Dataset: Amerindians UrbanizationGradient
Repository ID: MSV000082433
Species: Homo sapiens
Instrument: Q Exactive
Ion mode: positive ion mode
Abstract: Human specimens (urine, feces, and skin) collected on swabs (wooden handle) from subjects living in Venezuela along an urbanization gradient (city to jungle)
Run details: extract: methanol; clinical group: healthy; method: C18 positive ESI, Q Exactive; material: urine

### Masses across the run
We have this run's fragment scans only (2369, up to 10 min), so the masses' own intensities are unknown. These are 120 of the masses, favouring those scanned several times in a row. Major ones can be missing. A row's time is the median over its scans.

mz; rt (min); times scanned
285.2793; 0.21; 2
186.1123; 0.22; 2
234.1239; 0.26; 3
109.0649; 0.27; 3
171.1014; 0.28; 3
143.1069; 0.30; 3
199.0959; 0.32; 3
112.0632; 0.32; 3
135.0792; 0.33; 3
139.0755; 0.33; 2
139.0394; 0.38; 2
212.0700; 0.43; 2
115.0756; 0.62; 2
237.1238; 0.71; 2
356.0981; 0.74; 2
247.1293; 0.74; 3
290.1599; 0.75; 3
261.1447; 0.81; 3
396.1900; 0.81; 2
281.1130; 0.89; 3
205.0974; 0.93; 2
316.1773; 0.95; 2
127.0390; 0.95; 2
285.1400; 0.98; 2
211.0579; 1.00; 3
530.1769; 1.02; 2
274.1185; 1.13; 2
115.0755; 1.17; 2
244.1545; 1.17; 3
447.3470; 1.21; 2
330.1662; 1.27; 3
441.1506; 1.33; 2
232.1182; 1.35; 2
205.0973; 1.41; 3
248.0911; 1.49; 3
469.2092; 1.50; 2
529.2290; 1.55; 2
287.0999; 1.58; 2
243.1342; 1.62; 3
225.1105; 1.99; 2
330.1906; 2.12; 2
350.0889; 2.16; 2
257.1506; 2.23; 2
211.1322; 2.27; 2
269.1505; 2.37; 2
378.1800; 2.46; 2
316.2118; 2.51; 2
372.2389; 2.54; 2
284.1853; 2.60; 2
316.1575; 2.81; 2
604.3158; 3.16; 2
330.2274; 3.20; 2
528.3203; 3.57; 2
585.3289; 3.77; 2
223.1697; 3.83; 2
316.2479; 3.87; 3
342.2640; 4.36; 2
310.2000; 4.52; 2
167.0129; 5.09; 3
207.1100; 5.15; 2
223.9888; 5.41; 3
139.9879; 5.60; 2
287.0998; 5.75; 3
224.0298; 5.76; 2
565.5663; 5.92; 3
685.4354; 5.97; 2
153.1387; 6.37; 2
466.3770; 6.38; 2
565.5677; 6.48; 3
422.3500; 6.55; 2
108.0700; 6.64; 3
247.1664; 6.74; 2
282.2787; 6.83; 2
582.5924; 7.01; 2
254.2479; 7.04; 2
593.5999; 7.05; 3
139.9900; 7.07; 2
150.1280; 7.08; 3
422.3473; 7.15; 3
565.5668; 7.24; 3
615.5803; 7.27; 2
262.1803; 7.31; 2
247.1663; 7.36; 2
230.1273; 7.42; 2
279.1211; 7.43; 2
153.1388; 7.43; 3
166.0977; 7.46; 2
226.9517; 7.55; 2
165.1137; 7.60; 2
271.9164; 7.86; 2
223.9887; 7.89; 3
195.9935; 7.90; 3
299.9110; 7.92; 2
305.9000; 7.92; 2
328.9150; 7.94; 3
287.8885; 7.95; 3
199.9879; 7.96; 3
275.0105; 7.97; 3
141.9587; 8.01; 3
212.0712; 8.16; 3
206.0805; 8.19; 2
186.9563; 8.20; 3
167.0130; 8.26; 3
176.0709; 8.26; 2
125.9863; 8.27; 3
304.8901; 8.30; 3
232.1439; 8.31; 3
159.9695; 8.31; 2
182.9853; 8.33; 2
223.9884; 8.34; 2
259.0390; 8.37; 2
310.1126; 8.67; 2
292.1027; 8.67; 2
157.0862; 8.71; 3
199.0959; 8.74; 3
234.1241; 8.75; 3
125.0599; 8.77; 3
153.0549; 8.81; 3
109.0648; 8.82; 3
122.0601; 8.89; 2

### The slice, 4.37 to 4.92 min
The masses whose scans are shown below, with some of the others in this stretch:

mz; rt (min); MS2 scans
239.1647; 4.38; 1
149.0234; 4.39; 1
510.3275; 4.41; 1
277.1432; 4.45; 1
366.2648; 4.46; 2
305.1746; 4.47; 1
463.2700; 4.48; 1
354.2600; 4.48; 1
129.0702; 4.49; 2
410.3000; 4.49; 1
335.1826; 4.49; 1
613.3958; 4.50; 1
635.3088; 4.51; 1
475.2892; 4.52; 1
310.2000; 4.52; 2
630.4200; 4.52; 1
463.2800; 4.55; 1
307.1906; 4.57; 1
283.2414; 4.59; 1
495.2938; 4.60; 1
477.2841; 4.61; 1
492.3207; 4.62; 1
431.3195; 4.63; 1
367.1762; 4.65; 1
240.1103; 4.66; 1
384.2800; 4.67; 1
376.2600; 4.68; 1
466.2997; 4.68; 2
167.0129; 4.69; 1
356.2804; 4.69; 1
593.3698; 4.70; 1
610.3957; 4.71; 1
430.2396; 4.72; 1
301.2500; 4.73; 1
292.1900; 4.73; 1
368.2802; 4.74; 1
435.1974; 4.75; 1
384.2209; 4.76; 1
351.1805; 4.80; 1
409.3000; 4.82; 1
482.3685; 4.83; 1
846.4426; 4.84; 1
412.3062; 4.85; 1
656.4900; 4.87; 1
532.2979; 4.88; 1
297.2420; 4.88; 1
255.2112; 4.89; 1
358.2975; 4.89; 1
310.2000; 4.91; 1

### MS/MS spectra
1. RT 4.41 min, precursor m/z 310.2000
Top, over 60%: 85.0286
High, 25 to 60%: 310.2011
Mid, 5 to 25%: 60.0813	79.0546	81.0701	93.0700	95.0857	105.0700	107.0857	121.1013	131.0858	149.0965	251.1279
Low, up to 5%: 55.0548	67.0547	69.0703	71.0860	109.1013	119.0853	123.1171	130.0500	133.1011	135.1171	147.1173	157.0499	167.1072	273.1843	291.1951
[M+H]+ of CAR 10:3, C17H27NO4 (rule-based lipid annotation). Double-bond position and branching are not determined.
Peak formulas, by exact mass: 310.2011: C17H28NO4+ precursor | 251.1279: C14H19O4+ | 149.0965: C10H13O+ | 131.0858: C10H11+ | 121.1013: C9H13+ | 109.1013: C8H13+ | 107.0857: C8H11+ | 105.0700: C8H9+ | 95.0857: C7H11+ | 93.0700: C7H9+ | 85.0286: C4H5O2+ | 81.0701: C6H9+ | 79.0546: C6H7+ | 69.0703: C5H9+ | 67.0547: C5H7+ | 60.0813: C3H10N+

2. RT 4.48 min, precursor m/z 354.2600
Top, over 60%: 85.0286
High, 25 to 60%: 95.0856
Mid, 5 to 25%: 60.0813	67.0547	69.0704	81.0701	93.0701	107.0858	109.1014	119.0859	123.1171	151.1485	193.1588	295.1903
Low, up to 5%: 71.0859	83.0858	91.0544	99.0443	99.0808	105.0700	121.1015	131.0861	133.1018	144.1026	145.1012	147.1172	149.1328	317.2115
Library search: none. Formula: undetermined. Fragments with one fitting formula: 151.1485 C11H19+, 123.1171 C9H15+, 119.0859 C9H11+, 109.1014 C8H13+, 107.0858 C8H11+, 95.0856 C7H11+, 93.0701 C7H9+, 85.0286 C4H5O2+, 81.0701 C6H9+, 69.0704 C5H9+, 67.0547 C5H7+, 60.0813 C3H10N+. Often a marker: 85.0286 (the acylcarnitine marker); isomers are possible.

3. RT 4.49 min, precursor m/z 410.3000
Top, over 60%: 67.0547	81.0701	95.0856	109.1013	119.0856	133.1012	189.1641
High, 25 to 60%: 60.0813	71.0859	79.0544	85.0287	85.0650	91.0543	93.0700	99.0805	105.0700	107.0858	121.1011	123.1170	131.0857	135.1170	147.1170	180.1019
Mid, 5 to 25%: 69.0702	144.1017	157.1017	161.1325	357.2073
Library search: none. Ranked ion formulas (unconfirmed): C22H40N3O4+ 0.08. Fragments with one fitting formula: 161.1325 C12H17+, 157.1017 C12H13+, 147.1170 C11H15+, 135.1170 C10H15+, 133.1012 C10H13+, 131.0857 C10H11+, 123.1170 C9H15+, 121.1011 C9H13+, 119.0856 C9H11+, 109.1013 C8H13+, 107.0858 C8H11+, 105.0700 C8H9+, 99.0805 C6H11O+, 95.0856 C7H11+, 93.0700 C7H9+, 91.0543 C7H7+, 85.0650 C5H9O+, 85.0287 C4H5O2+, 81.0701 C6H9+, 79.0544 C6H7+, 71.0859 C5H11+, 69.0702 C5H9+, 67.0547 C5H7+, 60.0813 C3H10N+. Often a marker: 91.0543 (benzyl or tropylium), 85.0287 (the acylcarnitine marker); isomers are possible.

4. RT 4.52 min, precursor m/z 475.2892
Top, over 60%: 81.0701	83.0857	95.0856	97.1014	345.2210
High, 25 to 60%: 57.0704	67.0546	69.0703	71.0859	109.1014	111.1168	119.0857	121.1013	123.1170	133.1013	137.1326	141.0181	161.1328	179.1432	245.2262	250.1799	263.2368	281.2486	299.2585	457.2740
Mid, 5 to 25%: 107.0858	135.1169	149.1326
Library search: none. Formula: undetermined. Losses from the precursor: C6H8O6 to 299.2585. Fragments with one fitting formula: 161.1328 C12H17+, 149.1326 C11H17+, 137.1326 C10H17+, 135.1169 C10H15+, 133.1013 C10H13+, 123.1170 C9H15+, 121.1013 C9H13+, 119.0857 C9H11+, 111.1168 C8H15+, 109.1014 C8H13+, 107.0858 C8H11+, 97.1014 C7H13+, 95.0856 C7H11+, 83.0857 C6H11+, 81.0701 C6H9+, 71.0859 C5H11+, 69.0703 C5H9+, 67.0546 C5H7+, 57.0704 C4H9+.

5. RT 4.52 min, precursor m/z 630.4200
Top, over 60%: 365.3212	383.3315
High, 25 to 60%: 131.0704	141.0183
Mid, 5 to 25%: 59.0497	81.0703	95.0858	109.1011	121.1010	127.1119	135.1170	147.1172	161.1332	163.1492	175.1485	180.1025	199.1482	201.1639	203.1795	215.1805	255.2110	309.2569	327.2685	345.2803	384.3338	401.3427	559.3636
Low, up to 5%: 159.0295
Tentative composition C33H60NO10+. This ion alone may not settle the call. Estimated probability 0.87.
Peak formulas, by exact mass: 559.3636: C33H51O7+ | 401.3427: C27H45O2+ | 345.2803: C23H37O2+ | 327.2685: C23H35O+ | 309.2569: C23H33+ | 255.2110: C19H27+ | 215.1805: C16H23+ | 203.1795: C15H23+ | 201.1639: C15H21+ | 199.1482: C15H19+ | 180.1025: C10H14NO2+ | 175.1485: C13H19+ | 163.1492: C12H19+ | 161.1332: C12H17+ | 159.0295: C6H7O5+ | 147.1172: C11H15+ | 141.0183: C6H5O4+ | 135.1170: C10H15+ | 131.0704: C6H11O3+ | 127.1119: C8H15O+ | 121.1010: C9H13+ | 109.1011: C8H13+ | 95.0858: C7H11+ | 81.0703: C6H9+ | 59.0497: C3H7O+

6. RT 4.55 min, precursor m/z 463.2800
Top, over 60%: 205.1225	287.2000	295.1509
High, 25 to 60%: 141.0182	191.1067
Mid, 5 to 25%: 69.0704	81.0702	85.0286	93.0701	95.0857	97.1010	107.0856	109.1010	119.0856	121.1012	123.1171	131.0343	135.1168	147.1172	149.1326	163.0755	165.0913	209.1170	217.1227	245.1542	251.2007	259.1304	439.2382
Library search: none. Formula: undetermined. Fragments with one fitting formula: 149.1326 C11H17+, 147.1172 C11H15+, 135.1168 C10H15+, 123.1171 C9H15+, 121.1012 C9H13+, 119.0856 C9H11+, 109.1010 C8H13+, 107.0856 C8H11+, 97.1010 C7H13+, 95.0857 C7H11+, 93.0701 C7H9+, 85.0286 C4H5O2+, 81.0702 C6H9+, 69.0704 C5H9+.

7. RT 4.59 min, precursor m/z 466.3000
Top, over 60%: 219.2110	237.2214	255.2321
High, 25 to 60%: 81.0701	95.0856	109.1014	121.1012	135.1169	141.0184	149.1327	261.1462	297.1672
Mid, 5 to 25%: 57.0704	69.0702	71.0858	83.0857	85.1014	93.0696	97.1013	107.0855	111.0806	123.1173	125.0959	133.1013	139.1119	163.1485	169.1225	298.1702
C22H44NO9+; most likely C22H40O9 as [M+NH4]+. No structure assigned. Estimated probability 0.75.
Peak formulas, by exact mass: 255.2321: C16H31O2+ | 237.2214: C16H29O+ | 219.2110: C16H27+ | 169.1225: C10H17O2+ | 163.1485: C12H19+ | 149.1327: C11H17+ | 141.0184: C6H5O4+ | 139.1119: C9H15O+ | 135.1169: C10H15+ | 133.1013: C10H13+ | 125.0959: C8H13O+ | 123.1173: C9H15+ | 121.1012: C9H13+ | 111.0806: C7H11O+ | 109.1014: C8H13+ | 107.0855: C8H11+ | 97.1013: C7H13+ | 95.0856: C7H11+ | 93.0696: C7H9+ | 85.1014: C6H13+ | 83.0857: C6H11+ | 81.0701: C6H9+ | 71.0858: C5H11+ | 69.0702: C5H9+ | 57.0704: C4H9+

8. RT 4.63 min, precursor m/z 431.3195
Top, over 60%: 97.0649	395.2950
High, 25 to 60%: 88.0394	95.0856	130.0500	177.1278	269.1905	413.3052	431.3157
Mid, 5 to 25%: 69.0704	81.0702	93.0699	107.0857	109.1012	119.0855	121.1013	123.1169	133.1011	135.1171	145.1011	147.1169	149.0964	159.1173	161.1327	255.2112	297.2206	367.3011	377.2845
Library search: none. Formula: undetermined. Fragments with one fitting formula: 161.1327 C12H17+, 159.1173 C12H15+, 149.0964 C10H13O+, 147.1169 C11H15+, 145.1011 C11H13+, 135.1171 C10H15+, 133.1011 C10H13+, 130.0500 C5H8NO3+, 123.1169 C9H15+, 121.1013 C9H13+, 119.0855 C9H11+, 109.1012 C8H13+, 107.0857 C8H11+, 97.0649 C6H9O+, 95.0856 C7H11+, 93.0699 C7H9+, 88.0394 C3H6NO2+, 81.0702 C6H9+, 69.0704 C5H9+.

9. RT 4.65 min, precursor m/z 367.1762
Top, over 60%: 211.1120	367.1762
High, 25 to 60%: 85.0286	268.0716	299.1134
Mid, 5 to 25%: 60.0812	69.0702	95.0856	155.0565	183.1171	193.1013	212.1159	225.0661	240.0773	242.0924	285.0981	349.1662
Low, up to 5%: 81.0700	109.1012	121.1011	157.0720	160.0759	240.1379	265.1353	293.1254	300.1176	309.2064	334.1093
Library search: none. Ranked ion formulas (unconfirmed): C20H23N4O3+ 0.68. Top candidate: [M+H]+ of C20H22N4O3. If C20H23N4O3+: assigned ions: 349.1662 C20H21N4O2+, 299.1134 C15H15N4O3+, 285.0981 C14H13N4O3+, 268.0716 C14H10N3O3+, 265.1353 C17H17N2O+, 242.0924 C13H12N3O2+, 240.1379 C16H18NO+, 240.0773 C13H10N3O2+, 225.0661 C13H9N2O2+, 211.1120 C15H15O+, 193.1013 C15H13+, 183.1171 C14H15+, 160.0759 C10H10NO+, 155.0565 C5H7N4O2+, 121.1011 C9H13+, 109.1012 C8H13+, 95.0856 C7H11+, 85.0286 C4H5O2+, 81.0700 C6H9+, 69.0702 C5H9+, 60.0812 C3H10N+. Losses from the precursor: H2O to 349.1662, C5H8 to 299.1134.

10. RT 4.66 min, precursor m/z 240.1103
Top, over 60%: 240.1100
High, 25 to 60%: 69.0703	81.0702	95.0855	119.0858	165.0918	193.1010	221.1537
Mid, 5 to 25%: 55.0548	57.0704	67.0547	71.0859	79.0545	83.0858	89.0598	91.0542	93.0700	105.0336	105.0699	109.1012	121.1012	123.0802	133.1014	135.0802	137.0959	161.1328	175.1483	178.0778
Tentative composition C16H15O2+. What was isolated is the M+1 isotope of that ion. Estimated probability 0.53.

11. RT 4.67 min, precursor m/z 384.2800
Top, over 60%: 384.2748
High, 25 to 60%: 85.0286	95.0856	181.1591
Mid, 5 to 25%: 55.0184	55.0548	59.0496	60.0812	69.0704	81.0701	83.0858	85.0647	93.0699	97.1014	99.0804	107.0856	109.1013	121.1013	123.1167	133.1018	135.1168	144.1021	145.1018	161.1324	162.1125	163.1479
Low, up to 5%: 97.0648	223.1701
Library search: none. Formula: undetermined. Fragments with one fitting formula: 163.1479 C12H19+, 161.1324 C12H17+, 145.1018 C11H13+, 144.1021 C7H14NO2+, 135.1168 C10H15+, 133.1018 C10H13+, 123.1167 C9H15+, 121.1013 C9H13+, 109.1013 C8H13+, 107.0856 C8H11+, 97.1014 C7H13+, 95.0856 C7H11+, 93.0699 C7H9+, 85.0286 C4H5O2+, 83.0858 C6H11+, 81.0701 C6H9+, 69.0704 C5H9+, 60.0812 C3H10N+, 59.0496 C3H7O+, 55.0548 C4H7+, 55.0184 C3H3O+. Often a marker: 85.0286 (the acylcarnitine marker); isomers are possible.

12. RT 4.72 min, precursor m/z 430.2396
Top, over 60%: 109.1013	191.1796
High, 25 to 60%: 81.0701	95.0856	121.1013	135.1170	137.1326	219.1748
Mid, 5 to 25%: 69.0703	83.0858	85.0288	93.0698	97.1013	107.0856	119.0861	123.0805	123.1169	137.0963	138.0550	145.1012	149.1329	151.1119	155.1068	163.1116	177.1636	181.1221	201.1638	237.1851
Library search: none. Ranked ion formulas (unconfirmed): C28H32NO3+ 0.22. Fragments with one fitting formula: 155.1068 C9H15O2+, 149.1329 C11H17+, 145.1012 C11H13+, 137.1326 C10H17+, 137.0963 C9H13O+, 135.1170 C10H15+, 123.1169 C9H15+, 121.1013 C9H13+, 119.0861 C9H11+, 109.1013 C8H13+, 107.0856 C8H11+, 97.1013 C7H13+, 95.0856 C7H11+, 93.0698 C7H9+, 85.0288 C4H5O2+, 83.0858 C6H11+, 81.0701 C6H9+, 69.0703 C5H9+.

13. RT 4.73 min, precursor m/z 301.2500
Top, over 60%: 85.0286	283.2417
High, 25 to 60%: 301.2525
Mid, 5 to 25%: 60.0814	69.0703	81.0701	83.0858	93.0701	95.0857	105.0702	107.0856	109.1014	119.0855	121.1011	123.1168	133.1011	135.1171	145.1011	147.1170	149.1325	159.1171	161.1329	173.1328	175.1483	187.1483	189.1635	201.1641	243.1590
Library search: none. Formula: undetermined. Fragments with one fitting formula: 149.1325 C11H17+, 135.1171 C10H15+, 123.1168 C9H15+, 121.1011 C9H13+, 109.1014 C8H13+, 107.0856 C8H11+, 95.0857 C7H11+, 93.0701 C7H9+, 85.0286 C4H5O2+, 83.0858 C6H11+, 81.0701 C6H9+, 69.0703 C5H9+, 60.0814 C3H10N+. Often a marker: 85.0286 (the acylcarnitine marker); isomers are possible.

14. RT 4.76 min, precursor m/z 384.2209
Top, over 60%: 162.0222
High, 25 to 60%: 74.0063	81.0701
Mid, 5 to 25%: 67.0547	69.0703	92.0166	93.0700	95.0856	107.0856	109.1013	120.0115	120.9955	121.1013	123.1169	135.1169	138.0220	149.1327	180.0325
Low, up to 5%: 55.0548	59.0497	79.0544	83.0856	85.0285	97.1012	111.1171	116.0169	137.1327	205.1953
C20H34NO4S+; most likely C20H33NO4S as [M+H]+. No structure assigned. Estimated probability 0.96.
Peak formulas, by exact mass: 180.0325: C5H10NO4S+ | 162.0222: C5H8NO3S+ | 149.1327: C11H17+ | 138.0220: C3H8NO3S+ | 135.1169: C10H15+ | 123.1169: C9H15+ | 121.1013: C9H13+ | 120.9955: C3H5O3S+ | 120.0115: C3H6NO2S+ | 109.1013: C8H13+ | 107.0856: C8H11+ | 95.0856: C7H11+ | 93.0700: C7H9+ | 92.0166: C2H6NOS+ | 81.0701: C6H9+ | 74.0063: C2H4NS+ | 69.0703: C5H9+ | 67.0547: C5H7+

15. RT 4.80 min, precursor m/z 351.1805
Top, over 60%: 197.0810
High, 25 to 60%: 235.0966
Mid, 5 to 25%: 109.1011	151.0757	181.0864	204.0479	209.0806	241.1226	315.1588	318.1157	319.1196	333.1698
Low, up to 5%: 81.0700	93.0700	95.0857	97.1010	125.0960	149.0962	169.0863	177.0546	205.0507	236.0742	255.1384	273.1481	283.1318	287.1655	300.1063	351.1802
Tentative composition C19H27O6+. Estimated probability 0.54.
Peak formulas, by exact mass: 351.1802: C19H27O6+ precursor | 333.1698: C19H25O5+ | 315.1588: C19H23O4+ | 255.1384: C17H19O2+ | 241.1226: C16H17O2+ | 235.0966: C13H15O4+ | 209.0806: C11H13O4+ | 197.0810: C10H13O4+ | 181.0864: C10H13O3+ | 177.0546: C10H9O3+ | 169.0863: C9H13O3+ | 151.0757: C9H11O2+ | 109.1011: C8H13+ | 93.0700: C7H9+ | 81.0700: C6H9+

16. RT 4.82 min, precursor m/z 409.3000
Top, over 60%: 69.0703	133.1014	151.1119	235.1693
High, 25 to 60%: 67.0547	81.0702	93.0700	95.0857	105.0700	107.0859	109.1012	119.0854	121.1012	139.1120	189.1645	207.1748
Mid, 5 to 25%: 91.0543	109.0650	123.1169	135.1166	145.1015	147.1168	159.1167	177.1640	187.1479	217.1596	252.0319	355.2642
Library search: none. Ranked ion formulas (unconfirmed): C22H41N4OS+ 0.24. Fragments with one fitting formula: 159.1167 C12H15+, 151.1119 C10H15O+, 147.1168 C11H15+, 145.1015 C11H13+, 139.1120 C9H15O+, 135.1166 C10H15+, 133.1014 C10H13+, 123.1169 C9H15+, 121.1012 C9H13+, 119.0854 C9H11+, 109.1012 C8H13+, 109.0650 C7H9O+, 107.0859 C8H11+, 105.0700 C8H9+, 95.0857 C7H11+, 93.0700 C7H9+, 91.0543 C7H7+, 81.0702 C6H9+, 69.0703 C5H9+, 67.0547 C5H7+. Often a marker: 91.0543 (benzyl or tropylium); isomers are possible.

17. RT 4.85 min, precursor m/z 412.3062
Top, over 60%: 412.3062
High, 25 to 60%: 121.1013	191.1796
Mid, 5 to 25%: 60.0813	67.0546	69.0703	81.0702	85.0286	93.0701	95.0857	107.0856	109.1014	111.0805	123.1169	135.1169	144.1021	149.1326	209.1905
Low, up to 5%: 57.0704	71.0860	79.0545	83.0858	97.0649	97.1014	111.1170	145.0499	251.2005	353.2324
Level 3: CAR 16:2;O | C23H41NO5 | [M+H]+.
Peak formulas, by exact mass: 412.3062: C23H42NO5+ precursor | 353.2324: C20H33O5+ | 251.2005: C16H27O2+ | 209.1905: C14H25O+ | 191.1796: C14H23+ | 149.1326: C11H17+ | 145.0499: C6H9O4+ | 144.1021: C7H14NO2+ | 135.1169: C10H15+ | 123.1169: C9H15+ | 121.1013: C9H13+ | 111.1170: C8H15+ | 111.0805: C7H11O+ | 109.1014: C8H13+ | 107.0856: C8H11+ | 97.1014: C7H13+ | 97.0649: C6H9O+ | 95.0857: C7H11+ | 93.0701: C7H9+ | 85.0286: C4H5O2+ | 83.0858: C6H11+ | 81.0702: C6H9+ | 79.0545: C6H7+ | 71.0860: C5H11+ | 69.0703: C5H9+ | 67.0546: C5H7+ | 60.0813: C3H10N+ | 57.0704: C4H9+

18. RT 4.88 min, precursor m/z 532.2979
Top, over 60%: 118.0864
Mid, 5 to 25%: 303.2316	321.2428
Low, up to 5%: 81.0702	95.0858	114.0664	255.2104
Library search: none. Formula: undetermined. Fragments with one fitting formula: 118.0864 C5H12NO2+.

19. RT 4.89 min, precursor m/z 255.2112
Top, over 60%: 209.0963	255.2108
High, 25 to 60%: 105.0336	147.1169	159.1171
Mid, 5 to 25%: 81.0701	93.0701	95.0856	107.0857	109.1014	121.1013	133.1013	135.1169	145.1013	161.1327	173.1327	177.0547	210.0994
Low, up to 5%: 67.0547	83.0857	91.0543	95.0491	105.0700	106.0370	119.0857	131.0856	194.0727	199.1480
Tentative composition C19H27+.

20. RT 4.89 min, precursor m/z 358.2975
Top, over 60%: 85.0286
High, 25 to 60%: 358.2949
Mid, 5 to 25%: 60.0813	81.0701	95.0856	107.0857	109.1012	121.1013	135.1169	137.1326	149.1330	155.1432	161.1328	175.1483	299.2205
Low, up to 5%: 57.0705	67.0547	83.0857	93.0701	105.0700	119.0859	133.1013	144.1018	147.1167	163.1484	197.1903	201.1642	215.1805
[M+H]+ of CAR 13:0, C20H39NO4 (rule-based lipid annotation). The spectrum gives chain length, not branching or attachment site.
Peak formulas, by exact mass: 358.2949: C20H40NO4+ precursor | 197.1903: C13H25O+ | 175.1483: C13H19+ | 161.1328: C12H17+ | 155.1432: C10H19O+ | 149.1330: C11H17+ | 147.1167: C11H15+ | 137.1326: C10H17+ | 135.1169: C10H15+ | 133.1013: C10H13+ | 121.1013: C9H13+ | 109.1012: C8H13+ | 107.0857: C8H11+ | 95.0856: C7H11+ | 85.0286: C4H5O2+ | 81.0701: C6H9+ | 60.0813: C3H10N+

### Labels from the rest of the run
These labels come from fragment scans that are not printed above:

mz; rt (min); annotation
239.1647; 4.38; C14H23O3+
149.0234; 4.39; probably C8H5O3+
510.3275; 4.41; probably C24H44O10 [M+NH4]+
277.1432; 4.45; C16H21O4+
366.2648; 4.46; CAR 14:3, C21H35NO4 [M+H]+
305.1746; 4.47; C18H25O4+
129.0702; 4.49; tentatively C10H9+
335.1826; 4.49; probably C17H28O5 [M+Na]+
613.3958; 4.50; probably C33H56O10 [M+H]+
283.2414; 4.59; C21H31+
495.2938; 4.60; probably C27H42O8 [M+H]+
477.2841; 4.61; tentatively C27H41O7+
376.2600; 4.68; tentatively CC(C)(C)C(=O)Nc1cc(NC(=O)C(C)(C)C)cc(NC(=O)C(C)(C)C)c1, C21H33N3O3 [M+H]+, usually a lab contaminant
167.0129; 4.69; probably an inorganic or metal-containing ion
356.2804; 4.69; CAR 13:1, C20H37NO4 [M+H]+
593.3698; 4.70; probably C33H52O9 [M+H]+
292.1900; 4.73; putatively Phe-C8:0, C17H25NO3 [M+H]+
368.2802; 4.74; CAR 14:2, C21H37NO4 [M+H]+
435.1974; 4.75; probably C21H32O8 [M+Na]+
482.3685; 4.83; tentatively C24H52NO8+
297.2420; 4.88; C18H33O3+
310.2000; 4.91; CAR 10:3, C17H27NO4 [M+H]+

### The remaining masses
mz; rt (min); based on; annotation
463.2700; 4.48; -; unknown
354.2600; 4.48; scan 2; unknown
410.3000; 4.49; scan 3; unknown
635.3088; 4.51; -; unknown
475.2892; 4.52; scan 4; unknown
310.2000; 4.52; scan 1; CAR 10:3, C17H27NO4 [M+H]+
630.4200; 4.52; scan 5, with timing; probably [M+NH4]+ of the molecule that gives 613.3958 (C33H56O10)
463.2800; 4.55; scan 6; unknown
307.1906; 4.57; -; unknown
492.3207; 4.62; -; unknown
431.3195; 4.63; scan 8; unknown
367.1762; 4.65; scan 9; unknown
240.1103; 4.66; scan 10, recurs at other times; perhaps an isotope peak of C16H15O2+ (perhaps background, or a peak's tail)
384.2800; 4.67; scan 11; unknown
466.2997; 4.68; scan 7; probably C22H40O9 [M+NH4]+
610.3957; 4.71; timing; probably [M+NH4]+ of the molecule that gives 593.3698 (C33H52O9)
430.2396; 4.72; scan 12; unknown
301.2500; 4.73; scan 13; unknown
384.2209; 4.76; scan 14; probably C20H33NO4S [M+H]+
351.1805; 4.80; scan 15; tentatively C19H27O6+
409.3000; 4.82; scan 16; unknown
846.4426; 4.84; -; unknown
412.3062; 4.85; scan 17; CAR 16:2;O, C23H41NO5 [M+H]+
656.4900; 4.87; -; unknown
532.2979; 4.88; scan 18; unknown
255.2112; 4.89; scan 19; tentatively C19H27+
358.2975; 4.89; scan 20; CAR 13:0, C20H39NO4 [M+H]+

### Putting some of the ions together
- At 4.50 min, 2 masses probably come from one molecule, C33H56O10: 613.3958 [M+H]+ and 630.4200 [M+NH4]+.
- At 4.70 min, 2 masses probably come from one molecule, C33H52O9: 593.3698 [M+H]+ and 610.3957 [M+NH4]+.